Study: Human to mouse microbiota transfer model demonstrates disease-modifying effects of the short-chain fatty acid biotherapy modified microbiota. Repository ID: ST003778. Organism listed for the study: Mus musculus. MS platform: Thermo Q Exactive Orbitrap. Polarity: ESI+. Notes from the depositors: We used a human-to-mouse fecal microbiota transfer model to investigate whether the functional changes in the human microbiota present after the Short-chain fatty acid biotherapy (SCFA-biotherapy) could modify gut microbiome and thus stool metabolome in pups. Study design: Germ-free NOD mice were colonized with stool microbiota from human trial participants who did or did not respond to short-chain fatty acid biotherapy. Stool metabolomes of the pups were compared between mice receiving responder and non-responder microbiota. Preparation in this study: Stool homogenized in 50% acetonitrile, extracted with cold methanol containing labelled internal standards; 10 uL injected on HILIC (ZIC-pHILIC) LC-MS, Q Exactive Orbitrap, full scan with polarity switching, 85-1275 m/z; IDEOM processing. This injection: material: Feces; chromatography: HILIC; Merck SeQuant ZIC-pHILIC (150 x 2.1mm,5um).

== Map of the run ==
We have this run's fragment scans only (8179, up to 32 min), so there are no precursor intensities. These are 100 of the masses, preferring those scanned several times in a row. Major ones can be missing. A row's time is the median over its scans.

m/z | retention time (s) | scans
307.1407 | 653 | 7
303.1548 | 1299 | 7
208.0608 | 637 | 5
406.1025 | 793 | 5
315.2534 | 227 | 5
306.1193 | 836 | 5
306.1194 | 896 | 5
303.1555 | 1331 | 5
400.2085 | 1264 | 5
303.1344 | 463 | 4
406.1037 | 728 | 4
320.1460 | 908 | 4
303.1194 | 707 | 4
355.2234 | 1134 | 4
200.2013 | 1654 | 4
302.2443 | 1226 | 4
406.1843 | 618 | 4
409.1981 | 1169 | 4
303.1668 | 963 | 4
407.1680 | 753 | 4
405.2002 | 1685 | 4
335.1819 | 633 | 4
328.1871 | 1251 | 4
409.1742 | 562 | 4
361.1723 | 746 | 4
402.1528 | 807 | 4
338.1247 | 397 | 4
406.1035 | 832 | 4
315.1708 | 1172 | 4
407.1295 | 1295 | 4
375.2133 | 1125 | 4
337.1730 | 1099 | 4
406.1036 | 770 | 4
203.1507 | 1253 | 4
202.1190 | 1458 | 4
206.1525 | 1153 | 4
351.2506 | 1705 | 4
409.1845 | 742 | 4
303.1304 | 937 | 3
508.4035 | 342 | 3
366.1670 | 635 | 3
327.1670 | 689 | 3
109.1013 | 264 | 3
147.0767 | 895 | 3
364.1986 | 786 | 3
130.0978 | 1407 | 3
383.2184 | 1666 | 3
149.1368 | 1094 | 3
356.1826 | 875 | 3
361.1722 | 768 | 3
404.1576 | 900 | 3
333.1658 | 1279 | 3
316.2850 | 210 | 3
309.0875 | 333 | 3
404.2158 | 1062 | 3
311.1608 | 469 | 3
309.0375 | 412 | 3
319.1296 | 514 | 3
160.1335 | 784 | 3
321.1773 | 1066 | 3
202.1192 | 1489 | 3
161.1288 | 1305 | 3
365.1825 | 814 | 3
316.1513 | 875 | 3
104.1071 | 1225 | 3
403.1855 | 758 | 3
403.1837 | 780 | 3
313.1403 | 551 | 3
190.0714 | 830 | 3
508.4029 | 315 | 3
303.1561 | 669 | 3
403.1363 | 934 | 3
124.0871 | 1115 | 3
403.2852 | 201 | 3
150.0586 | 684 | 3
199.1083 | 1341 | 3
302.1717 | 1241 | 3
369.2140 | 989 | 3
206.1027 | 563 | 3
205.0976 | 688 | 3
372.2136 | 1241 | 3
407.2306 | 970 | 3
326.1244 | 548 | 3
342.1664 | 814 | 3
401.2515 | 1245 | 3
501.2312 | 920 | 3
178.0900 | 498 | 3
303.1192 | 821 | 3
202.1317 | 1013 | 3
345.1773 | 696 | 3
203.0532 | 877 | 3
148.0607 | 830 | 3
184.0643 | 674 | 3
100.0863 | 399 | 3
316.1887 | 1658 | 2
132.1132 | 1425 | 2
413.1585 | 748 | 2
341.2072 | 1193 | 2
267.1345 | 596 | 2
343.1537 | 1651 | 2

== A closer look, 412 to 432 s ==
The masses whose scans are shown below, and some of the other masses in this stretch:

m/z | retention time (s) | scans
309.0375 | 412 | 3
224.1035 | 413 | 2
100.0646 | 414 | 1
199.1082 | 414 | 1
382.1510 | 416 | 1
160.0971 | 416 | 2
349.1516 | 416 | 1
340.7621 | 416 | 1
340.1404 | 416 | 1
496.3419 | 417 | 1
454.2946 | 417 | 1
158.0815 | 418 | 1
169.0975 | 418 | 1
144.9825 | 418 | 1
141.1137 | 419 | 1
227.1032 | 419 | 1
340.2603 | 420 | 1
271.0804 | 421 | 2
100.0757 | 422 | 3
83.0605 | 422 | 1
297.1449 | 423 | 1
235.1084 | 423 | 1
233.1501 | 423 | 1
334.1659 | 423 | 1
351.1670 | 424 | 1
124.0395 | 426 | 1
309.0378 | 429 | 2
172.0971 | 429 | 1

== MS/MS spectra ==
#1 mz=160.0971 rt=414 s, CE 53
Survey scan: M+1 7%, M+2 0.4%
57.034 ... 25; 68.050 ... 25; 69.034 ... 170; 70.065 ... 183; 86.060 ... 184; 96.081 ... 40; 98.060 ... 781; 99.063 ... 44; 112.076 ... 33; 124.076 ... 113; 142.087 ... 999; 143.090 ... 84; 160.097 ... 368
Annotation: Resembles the [M+H]+ spectrum of N-methyldeoxynojirimycin (CN1CC(O)C(O)C(O)C1CO, m/z 178.1074); the precursor differs by -H2O. That gives C7H14NO3+. The scaffold is a hypothesis.
Annotated peaks:
57.034 C3H5O+
68.050 C4H6N+ (C3H8O3 lost)
69.034 C4H5O+ (C3H9NO2 lost)
70.065 C4H8N+ (C3H6O3 lost)
86.060 C4H8NO+ (C3H6O2 lost)
96.081 C6H10N+ (CH2O2 + H2O lost)
98.060 C5H8NO+ (C2H6O2 lost)
112.076 C6H10NO+ (CH4O2 lost)
124.076 C7H10NO+ (2 H2O lost)
142.087 C7H12NO2+ (H2O lost)
160.097 precursor

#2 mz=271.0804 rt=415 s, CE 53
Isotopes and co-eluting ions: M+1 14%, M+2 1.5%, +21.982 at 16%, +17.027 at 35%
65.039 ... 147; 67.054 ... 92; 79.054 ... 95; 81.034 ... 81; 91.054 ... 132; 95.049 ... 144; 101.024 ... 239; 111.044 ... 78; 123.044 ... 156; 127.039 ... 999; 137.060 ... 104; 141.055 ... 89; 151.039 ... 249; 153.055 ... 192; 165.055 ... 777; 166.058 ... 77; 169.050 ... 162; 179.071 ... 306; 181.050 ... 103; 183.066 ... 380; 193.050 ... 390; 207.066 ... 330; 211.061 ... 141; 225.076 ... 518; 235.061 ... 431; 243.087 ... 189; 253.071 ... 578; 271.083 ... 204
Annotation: Ion C12H15O7+, likely [M+H]+ of C12H14O7; structure open.
Annotated peaks:
65.039 C5H5+
67.054 C5H7+
79.054 C6H7+
81.034 C5H5O+
91.054 C7H7+
95.049 C6H7O+
101.024 C4H5O3+
111.044 C6H7O2+
123.044 C7H7O2+
127.039 C6H7O3+
137.060 C8H9O2+
141.055 C7H9O3+
151.039 C8H7O3+
153.055 C8H9O3+
165.055 C9H9O3+
169.050 C8H9O4+
179.071 C10H11O3+ (C2H4O4 lost)
181.050 C9H9O4+ (C3H6O3 lost)
183.066 C9H11O4+ (C3H4O3 lost)
193.050 C10H9O4+ (C2H6O3 lost)
207.066 C11H11O4+ (CH2O2 + H2O lost)
211.061 C10H11O5+ (C2H4O2 lost)
225.076 C11H13O5+ (CH2O2 lost)
235.061 C12H11O5+ (2 H2O lost)
243.087 C11H15O6+ (CO lost)
253.071 C12H13O6+ (H2O lost)
271.083 precursor

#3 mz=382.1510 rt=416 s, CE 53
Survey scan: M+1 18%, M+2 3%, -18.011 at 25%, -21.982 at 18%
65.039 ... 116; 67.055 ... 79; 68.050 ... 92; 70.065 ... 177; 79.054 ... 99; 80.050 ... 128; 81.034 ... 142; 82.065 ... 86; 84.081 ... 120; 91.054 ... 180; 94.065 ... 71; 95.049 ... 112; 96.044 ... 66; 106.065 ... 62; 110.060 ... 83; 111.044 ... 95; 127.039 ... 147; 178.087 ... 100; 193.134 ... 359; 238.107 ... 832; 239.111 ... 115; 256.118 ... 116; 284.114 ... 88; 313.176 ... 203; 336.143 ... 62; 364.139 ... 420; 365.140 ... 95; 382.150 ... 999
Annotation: Best ion formula, uncertain: C18H24NO8+.
Annotated peaks:
65.039 C5H5+
67.055 C5H7+
68.050 C4H6N+
70.065 C4H8N+
79.054 C6H7+
80.050 C5H6N+
81.034 C5H5O+
82.065 C5H8N+
84.081 C5H10N+
91.054 C7H7+
94.065 C6H8N+
95.049 C6H7O+
96.044 C5H6NO+
106.065 C7H8N+
110.060 C6H8NO+
111.044 C6H7O2+
127.039 C6H7O3+
178.087 C10H12NO2+
238.107 C12H16NO4+
256.118 C12H18NO5+
284.114 C13H18NO6+ (C5H6O2 lost)
364.139 C18H22NO7+ (H2O lost)
382.150 precursor

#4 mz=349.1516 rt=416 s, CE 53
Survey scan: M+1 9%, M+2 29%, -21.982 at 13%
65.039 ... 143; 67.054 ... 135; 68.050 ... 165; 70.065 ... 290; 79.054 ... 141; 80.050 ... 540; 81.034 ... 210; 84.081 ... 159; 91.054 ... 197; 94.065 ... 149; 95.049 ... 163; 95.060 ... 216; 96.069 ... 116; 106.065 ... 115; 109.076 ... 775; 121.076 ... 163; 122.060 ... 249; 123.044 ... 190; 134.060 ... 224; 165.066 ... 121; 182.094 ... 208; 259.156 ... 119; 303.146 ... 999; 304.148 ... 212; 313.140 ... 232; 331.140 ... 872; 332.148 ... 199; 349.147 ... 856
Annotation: Mass differences fit H2O to 331.140, CH2O2 to 303.146. Ranked ion formulas (unconfirmed): C16H21N4O5+, score 0.83. The first would be C16H20N4O5 as [M+H]+. Assuming C16H21N4O5+: fragments: 331.140 C16H19N4O4+, 303.146 C15H19N4O3+, 259.156 C14H19N4O+, 165.066 C8H9N2O2+, 134.060 C8H8NO+, 123.044 C7H7O2+, 122.060 C7H8NO+, 121.076 C7H9N2+, 109.076 C6H9N2+, 106.065 C7H8N+, 95.060 C5H7N2+, 95.049 C6H7O+, 94.065 C6H8N+, 91.054 C7H7+, 84.081 C5H10N+, 81.034 C5H5O+, 80.050 C5H6N+, 79.054 C6H7+, 70.065 C4H8N+, 68.050 C4H6N+, 67.054 C5H7+, 65.039 C5H5+.

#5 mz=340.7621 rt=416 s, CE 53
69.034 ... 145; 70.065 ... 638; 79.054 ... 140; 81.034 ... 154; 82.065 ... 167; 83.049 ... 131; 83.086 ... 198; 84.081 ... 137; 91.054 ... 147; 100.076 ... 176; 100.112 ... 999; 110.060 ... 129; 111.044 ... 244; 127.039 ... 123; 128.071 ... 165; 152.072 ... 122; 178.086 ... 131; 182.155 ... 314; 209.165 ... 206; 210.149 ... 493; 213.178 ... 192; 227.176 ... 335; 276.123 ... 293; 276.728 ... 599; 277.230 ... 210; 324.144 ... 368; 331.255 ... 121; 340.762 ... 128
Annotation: By mass alone: 128.071 C6H10NO2+, 127.039 C6H7O3+, 111.044 C6H7O2+, 110.060 C6H8NO+, 100.112 C6H14N+, 100.076 C5H10NO+, 91.054 C7H7+, 84.081 C5H10N+, 83.086 C6H11+, 83.049 C5H7O+, 82.065 C5H8N+, 81.034 C5H5O+, 79.054 C6H7+, 70.065 C4H8N+, 69.034 C4H5O+. Often a marker: 70.065 (proline immonium); isomers are possible. The spectrum may be mixed.

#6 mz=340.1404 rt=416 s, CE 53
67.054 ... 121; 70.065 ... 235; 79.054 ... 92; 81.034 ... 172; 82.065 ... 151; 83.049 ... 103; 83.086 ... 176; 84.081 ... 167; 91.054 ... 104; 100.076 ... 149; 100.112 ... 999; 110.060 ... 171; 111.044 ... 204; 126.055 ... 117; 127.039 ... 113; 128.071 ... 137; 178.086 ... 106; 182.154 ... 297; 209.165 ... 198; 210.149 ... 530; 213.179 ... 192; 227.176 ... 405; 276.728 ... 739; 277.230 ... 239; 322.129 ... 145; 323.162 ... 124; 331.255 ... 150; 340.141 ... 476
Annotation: By mass alone: 128.071 C6H10NO2+, 127.039 C6H7O3+, 126.055 C6H8NO2+, 111.044 C6H7O2+, 110.060 C6H8NO+, 100.112 C6H14N+, 100.076 C5H10NO+, 91.054 C7H7+, 84.081 C5H10N+, 83.086 C6H11+, 83.049 C5H7O+, 82.065 C5H8N+, 81.034 C5H5O+, 79.054 C6H7+, 70.065 C4H8N+, 67.054 C5H7+. Often a marker: 84.081 (lysine or pipecolate immonium), 70.065 (proline immonium); isomers are possible. The spectrum may be mixed.

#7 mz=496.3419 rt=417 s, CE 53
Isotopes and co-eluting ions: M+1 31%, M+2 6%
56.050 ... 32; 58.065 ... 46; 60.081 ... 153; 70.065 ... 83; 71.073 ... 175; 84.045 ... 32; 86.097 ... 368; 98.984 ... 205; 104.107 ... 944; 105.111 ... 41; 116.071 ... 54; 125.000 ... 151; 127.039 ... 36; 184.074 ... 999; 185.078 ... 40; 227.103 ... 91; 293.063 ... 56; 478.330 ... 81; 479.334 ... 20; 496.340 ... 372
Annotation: Level 3: LPC 16:0 | C24H50NO7P | [M+H]+.
Annotated peaks:
58.065 C3H8N+
60.081 C3H10N+
70.065 C4H8N+
86.097 C5H12N+
98.984 H4O4P+
104.107 C5H14NO+
116.071 C5H10NO2+
125.000 C2H6O4P+
184.074 C5H15NO4P+
478.330 C24H49NO6P+ (H2O lost)
496.340 precursor

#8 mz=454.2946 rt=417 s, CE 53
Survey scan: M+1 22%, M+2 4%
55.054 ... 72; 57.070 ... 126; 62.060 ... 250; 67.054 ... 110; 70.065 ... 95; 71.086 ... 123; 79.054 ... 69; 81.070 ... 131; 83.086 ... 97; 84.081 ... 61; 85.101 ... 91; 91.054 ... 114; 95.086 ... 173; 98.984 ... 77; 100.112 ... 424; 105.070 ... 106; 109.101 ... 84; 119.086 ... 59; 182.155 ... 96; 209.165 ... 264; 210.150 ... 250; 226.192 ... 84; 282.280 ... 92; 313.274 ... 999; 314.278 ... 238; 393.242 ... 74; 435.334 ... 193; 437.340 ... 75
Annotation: Fragments are those of a lysophosphatidylethanolamine. Mass fits LPE 16:0, C21H44NO7P, as [M+H]+.
Annotated peaks:
55.054 C4H7+
57.070 C4H9+
62.060 C2H8NO+
67.054 C5H7+
70.065 C4H8N+
71.086 C5H11+
79.054 C6H7+
81.070 C6H9+
83.086 C6H11+
84.081 C5H10N+
85.101 C6H13+
91.054 C7H7+
95.086 C7H11+
98.984 H4O4P+
100.112 C6H14N+
105.070 C8H9+
109.101 C8H13+
119.086 C9H11+
182.155 C11H20NO+
210.150 C12H20NO2+
282.280 C18H36NO+
313.274 C19H37O3+
393.242 C19H38O6P+ (C2H7NO lost)

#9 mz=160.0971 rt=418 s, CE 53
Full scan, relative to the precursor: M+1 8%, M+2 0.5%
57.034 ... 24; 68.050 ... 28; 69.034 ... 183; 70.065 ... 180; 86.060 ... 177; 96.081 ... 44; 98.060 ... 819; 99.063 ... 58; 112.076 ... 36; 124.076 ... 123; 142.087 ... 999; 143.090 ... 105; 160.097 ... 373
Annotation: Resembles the [M+H]+ spectrum of N-methyldeoxynojirimycin (CN1CC(O)C(O)C(O)C1CO, m/z 178.1074); the precursor differs by -H2O. Ion formula C7H14NO3+. The scaffold is a hypothesis.
Annotated peaks:
57.034 C3H5O+
68.050 C4H6N+ (C3H8O3 lost)
69.034 C4H5O+ (C3H9NO2 lost)
70.065 C4H8N+ (C3H6O3 lost)
86.060 C4H8NO+ (C3H6O2 lost)
96.081 C6H10N+ (CH2O2 + H2O lost)
98.060 C5H8NO+ (C2H6O2 lost)
112.076 C6H10NO+ (CH4O2 lost)
124.076 C7H10NO+ (2 H2O lost)
142.087 C7H12NO2+ (H2O lost)
160.097 precursor

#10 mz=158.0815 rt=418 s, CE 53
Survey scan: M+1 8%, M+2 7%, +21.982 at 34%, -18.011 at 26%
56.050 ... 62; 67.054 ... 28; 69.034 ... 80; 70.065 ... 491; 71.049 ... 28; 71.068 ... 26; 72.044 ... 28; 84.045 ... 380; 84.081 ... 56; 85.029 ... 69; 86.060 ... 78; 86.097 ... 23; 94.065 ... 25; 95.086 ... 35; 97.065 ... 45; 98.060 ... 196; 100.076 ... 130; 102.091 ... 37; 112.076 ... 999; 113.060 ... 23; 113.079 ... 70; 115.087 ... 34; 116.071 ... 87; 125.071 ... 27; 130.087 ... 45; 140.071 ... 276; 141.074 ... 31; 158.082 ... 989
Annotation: Ion formula C7H12NO3+; adduct and structure open.
Ranked candidates:
2-(ethylamino)pentanedioic acid, CCNC(CCC(=O)O)C(=O)O as [M+H-H2O]+ (0.10)
1-ethyl-5-oxopyrrolidine-2-carboxylic acid, CCN1C(=O)CCC1C(=O)O as [M+H]+ (0.06)
not listed (0.84)
Annotated peaks:
56.050 C3H6N+
69.034 C4H5O+ (C3H7NO2 lost)
70.065 C4H8N+ (C3H4O3 lost)
84.045 C4H6NO+ (C3H6O2 lost)
84.081 C5H10N+ (C2H2O3 lost)
85.029 C4H5O2+ (C3H7NO lost)
86.060 C4H8NO+ (C3H4O2 lost)
97.065 C6H9O+ (CH3NO2 lost)
98.060 C5H8NO+ (C2H4O2 lost)
100.076 C5H10NO+ (C2H2O2 lost)
112.076 C6H10NO+ (CH2O2 lost)
116.071 C5H10NO2+ (C2H2O lost)
130.087 C6H12NO2+ (CO lost)
140.071 C7H10NO2+ (H2O lost)
158.082 precursor

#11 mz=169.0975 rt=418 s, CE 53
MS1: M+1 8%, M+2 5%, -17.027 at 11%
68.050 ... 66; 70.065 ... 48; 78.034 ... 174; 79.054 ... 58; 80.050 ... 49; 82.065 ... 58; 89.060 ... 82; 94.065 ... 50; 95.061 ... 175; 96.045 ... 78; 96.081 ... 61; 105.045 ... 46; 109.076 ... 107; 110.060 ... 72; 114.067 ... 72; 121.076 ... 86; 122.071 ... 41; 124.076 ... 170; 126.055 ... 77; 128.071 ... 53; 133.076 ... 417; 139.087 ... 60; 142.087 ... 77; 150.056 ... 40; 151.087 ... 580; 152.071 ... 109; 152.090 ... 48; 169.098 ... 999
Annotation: Ion C8H13N2O2+, likely [M+H]+ of C8H12N2O2; structure open.
Ranked candidates for C8H12N2O2 [M+H]+:
2-[5-(2-hydroxyethyl)pyrazin-2-yl]ethanol, OCCc1cnc(CCO)cn1 (0.26)
not listed (0.74)
Annotated peaks:
68.050 C4H6N+
70.065 C4H8N+ (C4H5NO2 lost)
78.034 C5H4N+ (C3H9NO2 lost)
79.054 C6H7+ (C2H6N2O2 lost)
80.050 C5H6N+ (C3H7NO2 lost)
82.065 C5H8N+ (C3H5NO2 lost)
94.065 C6H8N+ (C2H5NO2 lost)
95.061 C5H7N2+ (C3H6O2 lost)
96.045 C5H6NO+ (C3H7NO lost)
96.081 C6H10N+ (C2H3NO2 lost)
105.045 C6H5N2+
109.076 C6H9N2+ (C2H4O2 lost)
110.060 C6H8NO+ (C2H5NO lost)
121.076 C7H9N2+ (CH4O2 lost)
124.076 C7H10NO+ (CH3NO lost)
126.055 C6H8NO2+ (C2H5N lost)
128.071 C6H10NO2+ (C2H3N lost)
133.076 C8H9N2+ (2 H2O lost)
139.087 C7H11N2O+ (CH2O lost)
142.087 C7H12NO2+ (HCN lost)
151.087 C8H11N2O+ (H2O lost)
152.071 C8H10NO2+ (NH3 lost)
169.098 precursor

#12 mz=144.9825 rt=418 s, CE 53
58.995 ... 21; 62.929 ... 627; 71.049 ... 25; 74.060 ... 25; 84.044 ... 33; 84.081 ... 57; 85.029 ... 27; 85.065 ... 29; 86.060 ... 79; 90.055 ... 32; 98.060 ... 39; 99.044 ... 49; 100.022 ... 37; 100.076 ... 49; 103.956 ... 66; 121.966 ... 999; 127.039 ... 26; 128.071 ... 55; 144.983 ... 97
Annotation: No annotation.

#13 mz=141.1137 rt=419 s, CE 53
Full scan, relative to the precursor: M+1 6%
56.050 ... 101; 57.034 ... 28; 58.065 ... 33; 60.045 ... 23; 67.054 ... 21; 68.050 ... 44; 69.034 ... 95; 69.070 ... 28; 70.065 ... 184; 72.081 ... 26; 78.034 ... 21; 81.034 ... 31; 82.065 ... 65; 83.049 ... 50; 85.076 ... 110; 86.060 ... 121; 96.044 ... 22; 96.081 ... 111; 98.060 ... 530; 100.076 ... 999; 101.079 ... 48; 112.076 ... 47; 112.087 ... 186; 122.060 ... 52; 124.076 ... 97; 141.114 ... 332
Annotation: Ion formula C6H13N4+; adduct and structure open.

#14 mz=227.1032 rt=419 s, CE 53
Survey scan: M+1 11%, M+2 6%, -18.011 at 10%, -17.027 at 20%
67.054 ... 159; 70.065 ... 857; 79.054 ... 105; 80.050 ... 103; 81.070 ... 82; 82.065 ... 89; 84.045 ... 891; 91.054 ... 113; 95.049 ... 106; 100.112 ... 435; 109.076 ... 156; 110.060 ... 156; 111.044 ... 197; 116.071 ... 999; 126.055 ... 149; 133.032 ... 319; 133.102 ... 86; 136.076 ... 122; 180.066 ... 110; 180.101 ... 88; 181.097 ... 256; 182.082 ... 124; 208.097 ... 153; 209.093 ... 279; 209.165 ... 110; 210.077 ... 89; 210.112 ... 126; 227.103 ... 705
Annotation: Ion C10H15N2O4+, likely [M+H]+ of C10H14N2O4; structure open. Likely class: Carboxylic acids and derivatives.
Annotated peaks:
67.054 C5H7+
70.065 C4H8N+
79.054 C6H7+
80.050 C5H6N+
81.070 C6H9+
82.065 C5H8N+
84.045 C4H6NO+
91.054 C7H7+
95.049 C6H7O+
109.076 C6H9N2+
110.060 C6H8NO+
111.044 C6H7O2+
116.071 C5H10NO2+
126.055 C6H8NO2+
136.076 C8H10NO+ (C2H5NO3 lost)
180.066 C9H10NO3+ (CH5NO lost)
181.097 C9H13N2O2+ (CH2O2 lost)
182.082 C9H12NO3+ (CH3NO lost)
209.093 C10H13N2O3+ (H2O lost)
210.077 C10H12NO4+ (NH3 lost)
227.103 precursor

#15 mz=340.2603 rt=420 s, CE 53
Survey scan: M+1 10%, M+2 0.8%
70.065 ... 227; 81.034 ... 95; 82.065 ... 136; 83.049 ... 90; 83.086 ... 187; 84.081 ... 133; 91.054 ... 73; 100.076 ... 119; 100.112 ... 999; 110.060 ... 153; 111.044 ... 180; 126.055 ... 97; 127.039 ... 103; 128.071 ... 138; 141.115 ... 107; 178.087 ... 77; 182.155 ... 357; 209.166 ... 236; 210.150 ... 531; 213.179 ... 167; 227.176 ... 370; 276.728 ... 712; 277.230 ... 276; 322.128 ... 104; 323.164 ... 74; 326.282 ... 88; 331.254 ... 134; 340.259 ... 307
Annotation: By mass alone: 128.071 C6H10NO2+, 127.039 C6H7O3+, 126.055 C6H8NO2+, 111.044 C6H7O2+, 110.060 C6H8NO+, 100.112 C6H14N+, 100.076 C5H10NO+, 91.054 C7H7+, 84.081 C5H10N+, 83.086 C6H11+, 83.049 C5H7O+, 82.065 C5H8N+, 81.034 C5H5O+, 70.065 C4H8N+. Often a marker: 70.065 (proline immonium); isomers are possible.

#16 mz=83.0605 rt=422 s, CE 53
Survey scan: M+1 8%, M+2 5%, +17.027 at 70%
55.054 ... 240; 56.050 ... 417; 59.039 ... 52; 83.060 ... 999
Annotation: Ion C4H7N2+, likely [M+H]+ of C4H6N2; structure open.
Ranked candidates for C4H6N2 [M+H]+:
Fomepizole, Cc1cn[nH]c1 (0.34)
4-methylimidazole, Cc1cnc[nH]1 (0.06)
1-Methylimidazole, Cn1ccnc1 (0.04)
not listed (0.56)
Annotated peaks:
56.050 C3H6N+ (HCN lost)
83.060 precursor

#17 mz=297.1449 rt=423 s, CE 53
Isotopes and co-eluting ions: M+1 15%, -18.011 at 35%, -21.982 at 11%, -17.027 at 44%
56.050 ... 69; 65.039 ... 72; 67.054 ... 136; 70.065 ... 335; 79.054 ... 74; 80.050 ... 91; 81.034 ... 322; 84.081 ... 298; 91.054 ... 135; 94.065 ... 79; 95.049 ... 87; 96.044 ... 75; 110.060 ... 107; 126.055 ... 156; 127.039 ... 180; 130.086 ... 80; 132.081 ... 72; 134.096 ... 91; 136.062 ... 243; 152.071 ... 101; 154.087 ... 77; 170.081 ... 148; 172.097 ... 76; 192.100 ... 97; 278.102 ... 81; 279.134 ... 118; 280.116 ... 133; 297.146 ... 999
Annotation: Best ion formula, uncertain: C14H21N2O5+.
Annotated peaks:
56.050 C3H6N+
65.039 C5H5+
67.054 C5H7+
70.065 C4H8N+
79.054 C6H7+
80.050 C5H6N+
81.034 C5H5O+
84.081 C5H10N+
91.054 C7H7+
94.065 C6H8N+
95.049 C6H7O+
96.044 C5H6NO+
110.060 C6H8NO+
126.055 C6H8NO2+
127.039 C6H7O3+
130.086 C6H12NO2+
132.081 C9H10N+
134.096 C9H12N+
152.071 C8H10NO2+
154.087 C8H12NO2+
170.081 C8H12NO3+
172.097 C8H14NO3+
279.134 C14H19N2O4+ (H2O lost)
297.146 precursor

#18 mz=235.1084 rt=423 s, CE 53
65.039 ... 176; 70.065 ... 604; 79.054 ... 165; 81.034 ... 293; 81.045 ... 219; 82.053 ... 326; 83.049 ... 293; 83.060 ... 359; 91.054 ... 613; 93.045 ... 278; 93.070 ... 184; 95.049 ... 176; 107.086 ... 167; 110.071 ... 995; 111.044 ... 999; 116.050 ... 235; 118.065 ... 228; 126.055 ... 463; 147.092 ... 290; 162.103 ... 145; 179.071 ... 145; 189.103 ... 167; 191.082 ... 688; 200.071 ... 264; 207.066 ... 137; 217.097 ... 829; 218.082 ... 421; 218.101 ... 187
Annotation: Ion formula C12H15N2O3+; adduct and structure open.
Annotated peaks:
65.039 C5H5+
70.065 C4H8N+
79.054 C6H7+
81.034 C5H5O+
81.045 C4H5N2+
83.049 C5H7O+
83.060 C4H7N2+
91.054 C7H7+
93.045 C5H5N2+
93.070 C7H9+
95.049 C6H7O+
107.086 C8H11+
111.044 C6H7O2+
116.050 C8H6N+
118.065 C8H8N+
126.055 C6H8NO2+
147.092 C9H11N2+ (C3H4O3 lost)
179.071 C10H11O3+ (C2H4N2 lost)
189.103 C11H13N2O+ (CH2O2 lost)
191.082 C10H11N2O2+ (C2H4O lost)
200.071 C12H10NO2+ (H2O + NH3 lost)
217.097 C12H13N2O2+ (H2O lost)
218.082 C12H12NO3+ (NH3 lost)

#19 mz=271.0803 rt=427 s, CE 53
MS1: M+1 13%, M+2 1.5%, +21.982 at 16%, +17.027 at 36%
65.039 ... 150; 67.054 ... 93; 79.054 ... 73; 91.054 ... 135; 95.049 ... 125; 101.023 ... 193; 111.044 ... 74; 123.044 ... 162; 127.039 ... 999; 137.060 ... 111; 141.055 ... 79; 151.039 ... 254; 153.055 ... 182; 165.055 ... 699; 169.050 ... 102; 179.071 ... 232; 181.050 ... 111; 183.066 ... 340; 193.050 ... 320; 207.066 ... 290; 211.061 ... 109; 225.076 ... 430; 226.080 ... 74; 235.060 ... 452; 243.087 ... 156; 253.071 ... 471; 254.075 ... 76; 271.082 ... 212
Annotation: Ion C12H15O7+, likely [M+H]+ of C12H14O7; structure open.
Annotated peaks:
65.039 C5H5+
67.054 C5H7+
79.054 C6H7+
91.054 C7H7+
95.049 C6H7O+
101.023 C4H5O3+
111.044 C6H7O2+
123.044 C7H7O2+
127.039 C6H7O3+
137.060 C8H9O2+
141.055 C7H9O3+
151.039 C8H7O3+
153.055 C8H9O3+
165.055 C9H9O3+
169.050 C8H9O4+
179.071 C10H11O3+ (C2H4O4 lost)
181.050 C9H9O4+ (C3H6O3 lost)
183.066 C9H11O4+ (C3H4O3 lost)
193.050 C10H9O4+ (C2H6O3 lost)
207.066 C11H11O4+ (CH2O2 + H2O lost)
211.061 C10H11O5+ (C2H4O2 lost)
225.076 C11H13O5+ (CH2O2 lost)
235.060 C12H11O5+ (2 H2O lost)
243.087 C11H15O6+ (CO lost)
253.071 C12H13O6+ (H2O lost)
271.082 precursor

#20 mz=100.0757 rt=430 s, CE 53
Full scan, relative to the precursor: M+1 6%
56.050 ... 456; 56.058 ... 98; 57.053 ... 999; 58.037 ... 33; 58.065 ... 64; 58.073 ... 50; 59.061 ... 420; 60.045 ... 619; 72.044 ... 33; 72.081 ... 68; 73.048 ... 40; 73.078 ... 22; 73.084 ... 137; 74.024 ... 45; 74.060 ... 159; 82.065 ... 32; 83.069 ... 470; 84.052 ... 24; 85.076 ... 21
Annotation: Ion formula C5H10NO+; adduct and structure open. Much of the strong signal is not assigned to this ion.

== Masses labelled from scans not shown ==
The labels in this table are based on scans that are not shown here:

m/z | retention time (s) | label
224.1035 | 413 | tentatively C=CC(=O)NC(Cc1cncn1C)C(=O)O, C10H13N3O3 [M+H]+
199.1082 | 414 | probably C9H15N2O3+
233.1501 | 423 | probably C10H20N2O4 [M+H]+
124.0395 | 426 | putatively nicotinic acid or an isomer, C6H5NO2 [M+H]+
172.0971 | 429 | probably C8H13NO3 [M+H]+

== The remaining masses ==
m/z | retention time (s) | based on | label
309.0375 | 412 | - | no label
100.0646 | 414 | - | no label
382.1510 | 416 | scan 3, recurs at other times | tentatively C18H24NO8+ (perhaps background, or a peak's tail)
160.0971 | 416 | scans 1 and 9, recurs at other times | C7H14NO3+ (perhaps background, or a peak's tail)
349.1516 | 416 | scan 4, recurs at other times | no label (perhaps background, or a peak's tail)
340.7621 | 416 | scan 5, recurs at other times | no label (perhaps background, or a peak's tail)
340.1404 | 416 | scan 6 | no label
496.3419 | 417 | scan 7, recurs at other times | LPC 16:0, C24H50NO7P [M+H]+ (perhaps background, or a peak's tail)
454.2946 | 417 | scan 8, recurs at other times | LPE 16:0, C21H44NO7P [M+H]+ (perhaps background, or a peak's tail)
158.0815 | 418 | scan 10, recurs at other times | C7H12NO3+ (perhaps background, or a peak's tail)
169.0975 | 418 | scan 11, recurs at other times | probably C8H12N2O2 [M+H]+ (perhaps background, or a peak's tail)
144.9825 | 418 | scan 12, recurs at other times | no label (perhaps background, or a peak's tail)
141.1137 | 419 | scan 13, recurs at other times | probably C6H13N4+ (perhaps background, or a peak's tail)
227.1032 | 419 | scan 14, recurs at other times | probably C10H14N2O4 [M+H]+ (perhaps background, or a peak's tail)
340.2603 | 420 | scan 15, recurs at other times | no label (perhaps background, or a peak's tail)
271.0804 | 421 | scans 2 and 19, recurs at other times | probably C12H14O7 [M+H]+ (perhaps background, or a peak's tail)
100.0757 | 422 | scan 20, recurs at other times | probably C5H10NO+ (the spectrum may be mixed) (perhaps background, or a peak's tail)
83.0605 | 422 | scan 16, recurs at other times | probably C4H6N2 [M+H]+ (perhaps background, or a peak's tail)
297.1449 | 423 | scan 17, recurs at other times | tentatively C14H21N2O5+ (perhaps background, or a peak's tail)
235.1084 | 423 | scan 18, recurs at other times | C12H15N2O3+ (perhaps background, or a peak's tail)
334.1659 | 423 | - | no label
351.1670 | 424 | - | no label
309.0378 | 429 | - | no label